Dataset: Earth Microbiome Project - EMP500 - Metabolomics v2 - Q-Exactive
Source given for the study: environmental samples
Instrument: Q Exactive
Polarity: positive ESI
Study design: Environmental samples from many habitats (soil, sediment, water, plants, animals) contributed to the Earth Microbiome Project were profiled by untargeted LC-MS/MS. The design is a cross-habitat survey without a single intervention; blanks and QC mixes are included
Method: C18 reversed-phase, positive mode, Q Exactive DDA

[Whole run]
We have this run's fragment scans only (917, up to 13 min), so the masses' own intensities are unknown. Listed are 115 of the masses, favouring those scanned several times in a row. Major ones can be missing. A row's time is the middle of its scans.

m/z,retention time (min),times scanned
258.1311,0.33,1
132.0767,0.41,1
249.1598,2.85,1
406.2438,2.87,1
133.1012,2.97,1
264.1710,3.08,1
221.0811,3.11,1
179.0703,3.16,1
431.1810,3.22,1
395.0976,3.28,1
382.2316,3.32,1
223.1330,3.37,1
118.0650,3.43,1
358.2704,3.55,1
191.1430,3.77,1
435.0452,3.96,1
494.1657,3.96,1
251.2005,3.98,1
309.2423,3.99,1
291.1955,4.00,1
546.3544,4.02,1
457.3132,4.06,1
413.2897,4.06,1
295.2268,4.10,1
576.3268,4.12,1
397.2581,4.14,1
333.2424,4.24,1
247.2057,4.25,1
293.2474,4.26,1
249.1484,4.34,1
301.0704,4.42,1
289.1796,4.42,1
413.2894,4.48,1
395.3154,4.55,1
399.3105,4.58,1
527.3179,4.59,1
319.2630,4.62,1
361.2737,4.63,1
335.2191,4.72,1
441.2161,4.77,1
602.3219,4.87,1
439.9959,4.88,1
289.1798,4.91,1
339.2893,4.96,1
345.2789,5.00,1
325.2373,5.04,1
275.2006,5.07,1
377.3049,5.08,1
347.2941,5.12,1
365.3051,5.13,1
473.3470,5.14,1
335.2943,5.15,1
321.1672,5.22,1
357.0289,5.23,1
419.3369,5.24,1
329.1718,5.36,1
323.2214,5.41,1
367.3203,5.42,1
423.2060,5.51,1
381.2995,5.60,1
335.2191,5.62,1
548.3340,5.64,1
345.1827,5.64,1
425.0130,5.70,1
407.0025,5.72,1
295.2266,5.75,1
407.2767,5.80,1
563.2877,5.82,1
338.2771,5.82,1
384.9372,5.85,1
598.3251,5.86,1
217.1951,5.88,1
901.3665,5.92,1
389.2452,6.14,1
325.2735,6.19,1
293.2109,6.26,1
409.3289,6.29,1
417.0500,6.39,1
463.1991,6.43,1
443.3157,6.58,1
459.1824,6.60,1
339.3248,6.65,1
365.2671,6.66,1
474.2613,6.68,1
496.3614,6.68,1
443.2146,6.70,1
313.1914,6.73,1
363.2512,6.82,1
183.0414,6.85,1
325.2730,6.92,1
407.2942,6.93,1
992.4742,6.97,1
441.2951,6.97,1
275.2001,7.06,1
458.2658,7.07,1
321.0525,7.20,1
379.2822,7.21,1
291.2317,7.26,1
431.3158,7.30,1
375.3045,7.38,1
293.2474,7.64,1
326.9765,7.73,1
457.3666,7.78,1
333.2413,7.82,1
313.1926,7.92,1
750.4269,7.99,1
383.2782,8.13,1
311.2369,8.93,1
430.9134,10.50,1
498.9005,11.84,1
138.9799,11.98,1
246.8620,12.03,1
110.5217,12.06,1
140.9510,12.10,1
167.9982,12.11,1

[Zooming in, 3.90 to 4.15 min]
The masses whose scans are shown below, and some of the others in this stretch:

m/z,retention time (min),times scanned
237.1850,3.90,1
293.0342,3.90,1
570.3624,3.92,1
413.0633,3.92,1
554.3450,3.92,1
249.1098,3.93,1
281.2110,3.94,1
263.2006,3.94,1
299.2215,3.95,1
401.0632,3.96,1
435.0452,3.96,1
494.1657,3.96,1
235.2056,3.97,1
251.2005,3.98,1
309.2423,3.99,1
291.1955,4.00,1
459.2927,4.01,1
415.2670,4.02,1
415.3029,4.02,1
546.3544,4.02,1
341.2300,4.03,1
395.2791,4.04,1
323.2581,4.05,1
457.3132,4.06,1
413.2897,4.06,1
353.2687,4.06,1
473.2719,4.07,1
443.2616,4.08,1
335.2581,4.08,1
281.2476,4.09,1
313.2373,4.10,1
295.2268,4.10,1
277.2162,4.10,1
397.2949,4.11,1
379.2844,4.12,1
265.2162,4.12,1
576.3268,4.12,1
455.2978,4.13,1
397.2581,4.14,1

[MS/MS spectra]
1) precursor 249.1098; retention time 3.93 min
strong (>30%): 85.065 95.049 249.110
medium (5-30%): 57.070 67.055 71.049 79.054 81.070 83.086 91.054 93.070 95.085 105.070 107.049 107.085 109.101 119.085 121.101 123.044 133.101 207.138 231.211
Composition C12H18NaO4+; not identified further. This ion alone may not settle the call.
Peak formulas, by exact mass:
  57.070 = C4H9+ loss of C8H9NaO4
  67.055 = C5H7+ loss of C7H11NaO4
  71.049 = C4H7O+ loss of C8H11NaO3
  79.054 = C6H7+ loss of C6H11NaO4
  81.070 = C6H9+ loss of C6H9NaO4
  83.086 = C6H11+ loss of C6H7NaO4
  85.065 = C5H9O+ loss of C7H9NaO3
  91.054 = C7H7+ loss of C5H11NaO4
  93.070 = C7H9+ loss of C5H9NaO4
  95.049 = C6H7O+ loss of C6H11NaO3
  95.085 = C7H11+ loss of C5H7NaO4
  105.070 = C8H9+ loss of C4H9NaO4
  107.049 = C7H7O+ loss of C5H11NaO3
  107.085 = C8H11+ loss of C4H7NaO4
  109.101 = C8H13+ loss of C4H5NaO4
  119.085 = C9H11+ loss of C3H7NaO4
  123.044 = C7H7O2+ loss of C5H11NaO2
  249.110 = precursor

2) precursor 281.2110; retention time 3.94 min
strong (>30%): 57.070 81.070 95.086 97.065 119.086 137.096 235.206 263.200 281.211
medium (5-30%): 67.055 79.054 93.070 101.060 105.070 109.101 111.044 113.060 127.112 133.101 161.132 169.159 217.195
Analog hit: Nephrosteranic acid | CCCCCCCCCCCC1OC(=O)C(C)C1C(=O)O | [M+H]+ | delta -18.0106 | -H2O. That gives C17H29O3+. The link is tentative.
Peak formulas, by exact mass:
  57.070 = C4H9+
  67.055 = C5H7+
  79.054 = C6H7+
  81.070 = C6H9+
  93.070 = C7H9+ loss of C10H20O3
  95.086 = C7H11+ loss of C10H18O3
  97.065 = C6H9O+ loss of C11H20O2
  105.070 = C8H9+ loss of C9H20O3
  109.101 = C8H13+ loss of C9H16O3
  119.086 = C9H11+ loss of C8H18O3
  137.096 = C9H13O+ loss of C8H16O2
  161.132 = C12H17+ loss of C5H12O3
  217.195 = C16H25+ loss of CH2O2 + H2O
  235.206 = C16H27O+ loss of CH2O2
  263.200 = C17H27O2+ loss of H2O
  281.211 = precursor

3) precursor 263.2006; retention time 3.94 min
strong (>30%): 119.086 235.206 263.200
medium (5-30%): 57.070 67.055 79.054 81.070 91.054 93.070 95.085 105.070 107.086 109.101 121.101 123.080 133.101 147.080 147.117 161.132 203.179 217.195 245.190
Composition C17H27O2+; not identified further.
Peak formulas, by exact mass:
  57.070 = C4H9+
  67.055 = C5H7+ loss of C12H20O2
  79.054 = C6H7+ loss of C11H20O2
  81.070 = C6H9+ loss of C11H18O2
  91.054 = C7H7+ loss of C10H20O2
  93.070 = C7H9+ loss of C10H18O2
  95.085 = C7H11+ loss of C10H16O2
  105.070 = C8H9+ loss of C9H18O2
  107.086 = C8H11+ loss of C9H16O2
  109.101 = C8H13+ loss of C9H14O2
  119.086 = C9H11+ loss of C8H16O2
  123.080 = C8H11O+ loss of C9H16O
  147.080 = C10H11O+ loss of C7H16O
  161.132 = C12H17+ loss of C5H10O2
  203.179 = C15H23+ loss of C2H4O2
  217.195 = C16H25+ loss of CH2O2
  235.206 = C16H27O+ loss of CO
  245.190 = C17H25O+ loss of H2O
  263.200 = precursor

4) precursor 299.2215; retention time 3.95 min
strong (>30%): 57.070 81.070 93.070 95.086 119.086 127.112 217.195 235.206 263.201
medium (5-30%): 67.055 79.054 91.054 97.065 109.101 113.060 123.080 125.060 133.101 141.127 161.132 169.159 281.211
Composition C17H31O4+; not identified further.
Peak formulas, by exact mass:
  57.070 = C4H9+
  67.055 = C5H7+
  79.054 = C6H7+
  81.070 = C6H9+
  91.054 = C7H7+
  93.070 = C7H9+
  95.086 = C7H11+
  97.065 = C6H9O+
  109.101 = C8H13+ loss of C9H18O4
  113.060 = C6H9O2+ loss of C11H22O2
  119.086 = C9H11+
  123.080 = C8H11O+ loss of C9H20O3
  125.060 = C7H9O2+ loss of C10H22O2
  127.112 = C8H15O+ loss of C9H16O3
  141.127 = C9H17O+ loss of C8H14O3
  161.132 = C12H17+
  169.159 = C11H21O+ loss of C6H10O3
  217.195 = C16H25+
  235.206 = C16H27O+ loss of CH2O2 + H2O
  263.201 = C17H27O2+ loss of 2 H2O
  281.211 = C17H29O3+ loss of H2O

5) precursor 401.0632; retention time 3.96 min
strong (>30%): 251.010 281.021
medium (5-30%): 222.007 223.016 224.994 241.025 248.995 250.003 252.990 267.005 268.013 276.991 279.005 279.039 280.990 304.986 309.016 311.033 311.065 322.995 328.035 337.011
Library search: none. Formula: undetermined.

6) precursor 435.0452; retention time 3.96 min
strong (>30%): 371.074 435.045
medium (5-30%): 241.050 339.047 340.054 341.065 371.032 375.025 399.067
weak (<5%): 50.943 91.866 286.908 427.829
Likely formula C18H17ClO9 ([M+Na]+, ion C18H17ClNaO9+). This ion alone may not settle the call.
Peak formulas, by exact mass:
  241.050 = C14H9O4+ loss of C4H8ClNaO5
  341.065 = C18H13O7+
  371.074 = C17H16NaO8+ loss of CHClO
  375.025 = C16H13ClNaO7+ loss of C2H4O2
  399.067 = C18H16NaO9+ loss of HCl
  435.045 = precursor

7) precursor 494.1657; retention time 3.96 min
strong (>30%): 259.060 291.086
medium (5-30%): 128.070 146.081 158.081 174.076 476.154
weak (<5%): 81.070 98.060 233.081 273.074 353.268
Ion formula probably C23H28NO11+.
Peak formulas, by exact mass:
  81.070 = C6H9+
  128.070 = C6H10NO2+
  146.081 = C6H12NO3+
  158.081 = C7H12NO3+
  174.076 = C7H12NO4+
  233.081 = C13H13O4+
  259.060 = C14H11O5+
  291.086 = C15H15O6+
  476.154 = C23H26NO10+ loss of H2O

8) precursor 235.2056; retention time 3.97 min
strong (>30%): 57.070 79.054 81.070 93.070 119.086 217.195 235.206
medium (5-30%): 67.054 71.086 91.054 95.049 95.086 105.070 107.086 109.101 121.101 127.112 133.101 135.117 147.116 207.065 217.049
Composition C16H27O+; not identified further.
Peak formulas, by exact mass:
  57.070 = C4H9+ loss of C12H18O
  67.054 = C5H7+ loss of C11H20O
  71.086 = C5H11+ loss of C11H16O
  79.054 = C6H7+ loss of C10H20O
  81.070 = C6H9+ loss of C10H18O
  91.054 = C7H7+ loss of C9H20O
  93.070 = C7H9+ loss of C9H18O
  95.049 = C6H7O+ loss of C10H20
  95.086 = C7H11+ loss of C9H16O
  105.070 = C8H9+ loss of C8H18O
  107.086 = C8H11+ loss of C8H16O
  109.101 = C8H13+ loss of C8H14O
  119.086 = C9H11+ loss of C7H16O
  127.112 = C8H15O+ loss of C8H12
  217.195 = C16H25+ loss of H2O
  235.206 = precursor

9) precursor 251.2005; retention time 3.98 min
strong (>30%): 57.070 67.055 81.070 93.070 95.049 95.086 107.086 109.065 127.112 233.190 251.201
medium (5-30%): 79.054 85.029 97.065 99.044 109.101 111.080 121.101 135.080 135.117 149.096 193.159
Composition C16H27O2+; not identified further.
Peak formulas, by exact mass:
  57.070 = C4H9+ loss of C12H18O2
  67.055 = C5H7+ loss of C11H20O2
  79.054 = C6H7+ loss of C10H20O2
  81.070 = C6H9+ loss of C10H18O2
  85.029 = C4H5O2+ loss of C12H22
  93.070 = C7H9+ loss of C9H18O2
  95.049 = C6H7O+ loss of C10H20O
  95.086 = C7H11+ loss of C9H16O2
  97.065 = C6H9O+ loss of C10H18O
  99.044 = C5H7O2+ loss of C11H20
  107.086 = C8H11+ loss of C8H16O2
  109.065 = C7H9O+ loss of C9H18O
  109.101 = C8H13+ loss of C8H14O2
  111.080 = C7H11O+ loss of C9H16O
  127.112 = C8H15O+ loss of C8H12O
  135.080 = C9H11O+ loss of C7H16O
  149.096 = C10H13O+ loss of C6H14O
  193.159 = C13H21O+ loss of C3H6O
  233.190 = C16H25O+ loss of H2O
  251.201 = precursor

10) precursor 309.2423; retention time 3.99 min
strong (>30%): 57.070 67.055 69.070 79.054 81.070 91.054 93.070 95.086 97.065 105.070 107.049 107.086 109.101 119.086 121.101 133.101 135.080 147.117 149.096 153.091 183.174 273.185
Composition C19H33O3+; not identified further.
Peak formulas, by exact mass:
  57.070 = C4H9+
  67.055 = C5H7+
  69.070 = C5H9+
  79.054 = C6H7+
  81.070 = C6H9+
  91.054 = C7H7+
  93.070 = C7H9+
  95.086 = C7H11+
  97.065 = C6H9O+
  105.070 = C8H9+
  107.049 = C7H7O+
  107.086 = C8H11+
  109.101 = C8H13+
  119.086 = C9H11+ loss of C10H22O3
  135.080 = C9H11O+ loss of C10H22O2
  149.096 = C10H13O+ loss of C9H20O2
  153.091 = C9H13O2+ loss of C10H20O
  183.174 = C12H23O+ loss of C7H10O2

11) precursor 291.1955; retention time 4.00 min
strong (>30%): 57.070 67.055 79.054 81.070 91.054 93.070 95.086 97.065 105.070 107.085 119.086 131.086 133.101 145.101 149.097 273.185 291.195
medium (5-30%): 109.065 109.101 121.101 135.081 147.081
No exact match. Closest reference: FA 18:2;O3 ([M+H-2H2O]+ 293.2111), shifted by -2.0157 (-H2). That gives C18H27O3+. The link is tentative.
Peak formulas, by exact mass:
  67.055 = C5H7+
  79.054 = C6H7+
  81.070 = C6H9+
  91.054 = C7H7+
  93.070 = C7H9+ loss of C11H18O3
  95.086 = C7H11+ loss of C11H16O3
  97.065 = C6H9O+ loss of C12H18O2
  105.070 = C8H9+ loss of C10H18O3
  107.085 = C8H11+ loss of C10H16O3
  109.065 = C7H9O+ loss of C11H18O2
  109.101 = C8H13+ loss of C10H14O3
  119.086 = C9H11+ loss of C9H16O3
  135.081 = C9H11O+ loss of C9H16O2
  147.081 = C10H11O+ loss of C8H16O2
  149.097 = C10H13O+ loss of C8H14O2
  273.185 = C18H25O2+ loss of H2O
  291.195 = precursor

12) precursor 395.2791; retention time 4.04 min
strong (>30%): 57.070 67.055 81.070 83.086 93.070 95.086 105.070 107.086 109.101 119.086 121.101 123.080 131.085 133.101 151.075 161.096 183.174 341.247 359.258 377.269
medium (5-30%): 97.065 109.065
Composition C23H39O5+; not identified further.
Peak formulas, by exact mass:
  57.070 = C4H9+
  67.055 = C5H7+
  81.070 = C6H9+
  83.086 = C6H11+
  93.070 = C7H9+
  95.086 = C7H11+
  97.065 = C6H9O+
  105.070 = C8H9+
  107.086 = C8H11+
  109.065 = C7H9O+
  109.101 = C8H13+
  119.086 = C9H11+
  123.080 = C8H11O+
  151.075 = C9H11O2+
  161.096 = C11H13O+
  183.174 = C12H23O+
  341.247 = C23H33O2+ loss of 3 H2O
  359.258 = C23H35O3+ loss of 2 H2O
  377.269 = C23H37O4+ loss of H2O

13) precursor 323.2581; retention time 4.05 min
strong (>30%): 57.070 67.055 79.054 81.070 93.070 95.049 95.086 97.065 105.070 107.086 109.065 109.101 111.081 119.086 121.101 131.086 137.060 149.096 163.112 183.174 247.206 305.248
Likely formula C20H34O3 ([M+H]+, ion C20H35O3+).
Peak formulas, by exact mass:
  57.070 = C4H9+
  67.055 = C5H7+
  79.054 = C6H7+
  81.070 = C6H9+
  93.070 = C7H9+
  95.049 = C6H7O+
  95.086 = C7H11+
  97.065 = C6H9O+
  105.070 = C8H9+
  107.086 = C8H11+
  109.065 = C7H9O+
  109.101 = C8H13+
  111.081 = C7H11O+
  119.086 = C9H11+
  137.060 = C8H9O2+ loss of C12H26O
  149.096 = C10H13O+ loss of C10H22O2
  163.112 = C11H15O+ loss of C9H20O2
  183.174 = C12H23O+ loss of C8H12O2
  247.206 = C17H27O+ loss of C3H8O2
  305.248 = C20H33O2+ loss of H2O

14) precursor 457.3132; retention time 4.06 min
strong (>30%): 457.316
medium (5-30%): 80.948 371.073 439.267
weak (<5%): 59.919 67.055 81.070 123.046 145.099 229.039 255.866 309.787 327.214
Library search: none. Formula: undetermined. Fragments with one fitting formula: 81.070 C6H9+, 67.055 C5H7+.

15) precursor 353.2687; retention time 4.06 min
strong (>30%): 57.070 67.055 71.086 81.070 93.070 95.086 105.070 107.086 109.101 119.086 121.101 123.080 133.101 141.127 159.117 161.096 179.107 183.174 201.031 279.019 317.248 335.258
Composition C21H37O4+; not identified further.
Peak formulas, by exact mass:
  57.070 = C4H9+
  67.055 = C5H7+
  71.086 = C5H11+
  81.070 = C6H9+
  93.070 = C7H9+
  95.086 = C7H11+
  105.070 = C8H9+
  107.086 = C8H11+
  109.101 = C8H13+
  119.086 = C9H11+
  123.080 = C8H11O+
  141.127 = C9H17O+
  159.117 = C12H15+
  161.096 = C11H13O+
  179.107 = C11H15O2+ loss of C10H22O2
  183.174 = C12H23O+ loss of C9H14O3
  317.248 = C21H33O2+ loss of 2 H2O
  335.258 = C21H35O3+ loss of H2O

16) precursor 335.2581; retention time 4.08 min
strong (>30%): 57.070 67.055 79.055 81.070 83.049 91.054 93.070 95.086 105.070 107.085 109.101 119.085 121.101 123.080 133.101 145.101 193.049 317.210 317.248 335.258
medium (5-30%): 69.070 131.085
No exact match. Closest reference: FA 18:3;O2 ([M+H-H2O]+ 293.2111), shifted by +42.0470 (+C3H6). That gives C21H35O3+. The scaffold is a hypothesis.
Peak formulas, by exact mass:
  67.055 = C5H7+
  69.070 = C5H9+
  79.055 = C6H7+
  81.070 = C6H9+
  83.049 = C5H7O+
  91.054 = C7H7+
  93.070 = C7H9+
  95.086 = C7H11+
  105.070 = C8H9+
  107.085 = C8H11+
  109.101 = C8H13+
  119.085 = C9H11+
  123.080 = C8H11O+
  317.248 = C21H33O2+ loss of H2O
  335.258 = precursor

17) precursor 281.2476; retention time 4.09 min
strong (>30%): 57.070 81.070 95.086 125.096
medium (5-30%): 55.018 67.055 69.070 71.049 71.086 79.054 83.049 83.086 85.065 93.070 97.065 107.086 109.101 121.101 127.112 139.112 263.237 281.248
Ion formula probably C18H33O2+. This ion alone may not settle the call.
Peak formulas, by exact mass:
  55.018 = C3H3O+
  57.070 = C4H9+
  67.055 = C5H7+
  69.070 = C5H9+
  71.049 = C4H7O+
  71.086 = C5H11+
  79.054 = C6H7+
  81.070 = C6H9+
  83.049 = C5H7O+ loss of C13H26O
  83.086 = C6H11+ loss of C12H22O2
  85.065 = C5H9O+ loss of C13H24O
  93.070 = C7H9+ loss of C11H24O2
  95.086 = C7H11+ loss of C11H22O2
  97.065 = C6H9O+ loss of C12H24O
  107.086 = C8H11+ loss of C10H22O2
  109.101 = C8H13+ loss of C10H20O2
  125.096 = C8H13O+ loss of C10H20O
  127.112 = C8H15O+ loss of C10H18O
  139.112 = C9H15O+ loss of C9H18O
  263.237 = C18H31O+ loss of H2O
  281.248 = precursor

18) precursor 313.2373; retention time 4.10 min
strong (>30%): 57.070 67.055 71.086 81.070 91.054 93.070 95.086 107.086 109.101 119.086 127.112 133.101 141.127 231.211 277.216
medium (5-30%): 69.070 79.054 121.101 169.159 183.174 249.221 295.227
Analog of Nephromopsic acid (CCCCCCCCCCCCCC1OC(=O)C(C)C1C(=O)O); mass difference -14.0157, -CH2. That gives C18H32O4 ([M+H]+). The link is tentative.
Peak formulas, by exact mass:
  57.070 = C4H9+
  67.055 = C5H7+
  69.070 = C5H9+
  71.086 = C5H11+
  79.054 = C6H7+
  81.070 = C6H9+
  91.054 = C7H7+
  93.070 = C7H9+
  95.086 = C7H11+
  107.086 = C8H11+
  109.101 = C8H13+
  119.086 = C9H11+
  231.211 = C17H27+
  249.221 = C17H29O+ loss of CH2O2 + H2O
  277.216 = C18H29O2+ loss of 2 H2O
  295.227 = C18H31O3+ loss of H2O

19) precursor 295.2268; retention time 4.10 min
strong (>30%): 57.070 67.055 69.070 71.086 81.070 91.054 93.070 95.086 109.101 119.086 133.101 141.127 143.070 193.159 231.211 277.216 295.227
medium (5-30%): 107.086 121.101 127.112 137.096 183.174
Elutes with scan 18, and together they fit one molecule, C18H32O4, as [M+H]+ there and [M+H-H2O]+ here. So this ion is probably C18H31O3+.
Peak formulas, by exact mass:
  57.070 = C4H9+
  67.055 = C5H7+
  69.070 = C5H9+
  71.086 = C5H11+
  81.070 = C6H9+
  91.054 = C7H7+
  93.070 = C7H9+
  95.086 = C7H11+
  107.086 = C8H11+ loss of C10H20O3
  109.101 = C8H13+ loss of C10H18O3
  119.086 = C9H11+ loss of C9H20O3
  127.112 = C8H15O+ loss of C10H16O2
  137.096 = C9H13O+ loss of C9H18O2
  141.127 = C9H17O+ loss of C9H14O2
  143.070 = C7H11O3+ loss of C11H20
  183.174 = C12H23O+ loss of C6H8O2
  193.159 = C13H21O+ loss of C5H10O2
  231.211 = C17H27+ loss of CH2O2 + H2O
  277.216 = C18H29O2+ loss of H2O
  295.227 = precursor

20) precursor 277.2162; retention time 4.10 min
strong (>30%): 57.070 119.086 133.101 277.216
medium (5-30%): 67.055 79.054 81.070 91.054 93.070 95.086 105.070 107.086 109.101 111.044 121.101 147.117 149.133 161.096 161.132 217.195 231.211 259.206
Composition C18H29O2+; not identified further.
Peak formulas, by exact mass:
  57.070 = C4H9+
  67.055 = C5H7+
  79.054 = C6H7+ loss of C12H22O2
  81.070 = C6H9+ loss of C12H20O2
  91.054 = C7H7+ loss of C11H22O2
  93.070 = C7H9+ loss of C11H20O2
  95.086 = C7H11+ loss of C11H18O2
  105.070 = C8H9+ loss of C10H20O2
  107.086 = C8H11+ loss of C10H18O2
  109.101 = C8H13+ loss of C10H16O2
  111.044 = C6H7O2+ loss of C12H22
  119.086 = C9H11+ loss of C9H18O2
  149.133 = C11H17+ loss of C7H12O2
  161.096 = C11H13O+ loss of C7H16O
  161.132 = C12H17+ loss of C6H12O2
  217.195 = C16H25+ loss of C2H4O2
  231.211 = C17H27+ loss of CH2O2
  259.206 = C18H27O+ loss of H2O
  277.216 = precursor

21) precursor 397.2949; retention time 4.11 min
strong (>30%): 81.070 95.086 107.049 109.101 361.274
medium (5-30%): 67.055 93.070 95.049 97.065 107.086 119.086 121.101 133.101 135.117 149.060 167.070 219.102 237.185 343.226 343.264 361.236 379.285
Composition C23H41O5+; not identified further.
Peak formulas, by exact mass:
  67.055 = C5H7+
  81.070 = C6H9+
  93.070 = C7H9+
  95.049 = C6H7O+
  95.086 = C7H11+
  97.065 = C6H9O+
  107.049 = C7H7O+
  107.086 = C8H11+
  109.101 = C8H13+
  119.086 = C9H11+
  149.060 = C9H9O2+
  167.070 = C9H11O3+
  237.185 = C15H25O2+ loss of C8H16O3
  343.264 = C23H35O2+ loss of 3 H2O
  361.274 = C23H37O3+ loss of 2 H2O
  379.285 = C23H39O4+ loss of H2O

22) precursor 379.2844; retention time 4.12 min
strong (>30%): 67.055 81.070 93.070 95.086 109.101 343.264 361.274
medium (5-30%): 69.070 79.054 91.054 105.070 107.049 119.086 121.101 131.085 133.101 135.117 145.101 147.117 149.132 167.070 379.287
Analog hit: FA 18:2;O3 | [M+H-H2O]+ | delta +68.0626 | +C5H8. That gives C23H39O4+. The scaffold is a hypothesis.
Peak formulas, by exact mass:
  67.055 = C5H7+
  69.070 = C5H9+
  79.054 = C6H7+
  81.070 = C6H9+
  91.054 = C7H7+
  93.070 = C7H9+
  95.086 = C7H11+
  105.070 = C8H9+
  109.101 = C8H13+
  119.086 = C9H11+
  149.132 = C11H17+
  343.264 = C23H35O2+ loss of 2 H2O
  361.274 = C23H37O3+ loss of H2O
  379.287 = precursor

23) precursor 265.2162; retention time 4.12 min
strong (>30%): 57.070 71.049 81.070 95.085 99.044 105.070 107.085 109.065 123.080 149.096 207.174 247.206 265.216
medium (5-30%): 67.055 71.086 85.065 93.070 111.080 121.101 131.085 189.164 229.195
Composition C17H29O2+; not identified further.
Peak formulas, by exact mass:
  57.070 = C4H9+
  67.055 = C5H7+ loss of C12H22O2
  71.049 = C4H7O+ loss of C13H22O
  71.086 = C5H11+ loss of C12H18O2
  81.070 = C6H9+ loss of C11H20O2
  85.065 = C5H9O+ loss of C12H20O
  93.070 = C7H9+ loss of C10H20O2
  95.085 = C7H11+ loss of C10H18O2
  99.044 = C5H7O2+ loss of C12H22
  105.070 = C8H9+ loss of C9H20O2
  107.085 = C8H11+ loss of C9H18O2
  109.065 = C7H9O+ loss of C10H20O
  111.080 = C7H11O+ loss of C10H18O
  123.080 = C8H11O+ loss of C9H18O
  149.096 = C10H13O+ loss of C7H16O
  189.164 = C14H21+ loss of C3H8O2
  207.174 = C14H23O+ loss of C3H6O
  229.195 = C17H25+ loss of 2 H2O
  247.206 = C17H27O+ loss of H2O
  265.216 = precursor

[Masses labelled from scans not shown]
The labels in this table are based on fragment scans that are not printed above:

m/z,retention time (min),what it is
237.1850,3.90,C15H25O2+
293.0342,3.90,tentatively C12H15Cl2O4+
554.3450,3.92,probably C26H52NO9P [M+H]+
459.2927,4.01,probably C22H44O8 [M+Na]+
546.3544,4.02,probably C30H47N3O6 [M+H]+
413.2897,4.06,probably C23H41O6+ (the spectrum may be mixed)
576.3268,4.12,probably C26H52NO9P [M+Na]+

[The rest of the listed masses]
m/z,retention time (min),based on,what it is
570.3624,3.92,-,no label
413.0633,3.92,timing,probably [M+H]+ of the molecule that gives 435.0452 (C18H17ClO9)
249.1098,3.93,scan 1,probably C12H18NaO4+
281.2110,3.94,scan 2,C17H29O3+
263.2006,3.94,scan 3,C17H27O2+
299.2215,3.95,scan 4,C17H31O4+
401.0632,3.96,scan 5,no label
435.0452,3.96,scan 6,probably C18H17ClO9 [M+Na]+
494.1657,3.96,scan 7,tentatively C23H28NO11+
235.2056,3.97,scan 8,C16H27O+
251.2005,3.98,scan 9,C16H27O2+
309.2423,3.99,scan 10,C19H33O3+
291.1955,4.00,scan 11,C18H27O3+
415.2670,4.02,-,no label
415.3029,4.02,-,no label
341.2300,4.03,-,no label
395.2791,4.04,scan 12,C23H39O5+
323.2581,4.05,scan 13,probably C20H34O3 [M+H]+
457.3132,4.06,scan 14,no label
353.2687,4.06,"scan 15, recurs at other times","C21H37O4+ (perhaps background, or a peak's tail)"
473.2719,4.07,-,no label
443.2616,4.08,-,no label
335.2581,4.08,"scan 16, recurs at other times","C21H35O3+ (perhaps background, or a peak's tail)"
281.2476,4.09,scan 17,tentatively C18H33O2+
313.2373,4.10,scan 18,probably C18H32O4 [M+H]+
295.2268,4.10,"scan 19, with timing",probably [M+H-H2O]+ of the molecule that gives 313.2373 (C18H32O4)
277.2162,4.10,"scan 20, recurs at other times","C18H29O2+ (perhaps background, or a peak's tail)"
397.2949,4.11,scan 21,C23H41O5+
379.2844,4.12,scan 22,C23H39O4+
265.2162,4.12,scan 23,C17H29O2+
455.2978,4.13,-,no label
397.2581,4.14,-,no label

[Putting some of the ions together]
- At 3.96 min, 2 masses probably come from one molecule, C18H17ClO9: 435.0452 [M+Na]+ and 413.0633 [M+H]+.
- At 4.10 min, 2 masses probably come from one molecule, C18H32O4: 313.2373 [M+H]+ and 295.2268 [M+H-H2O]+.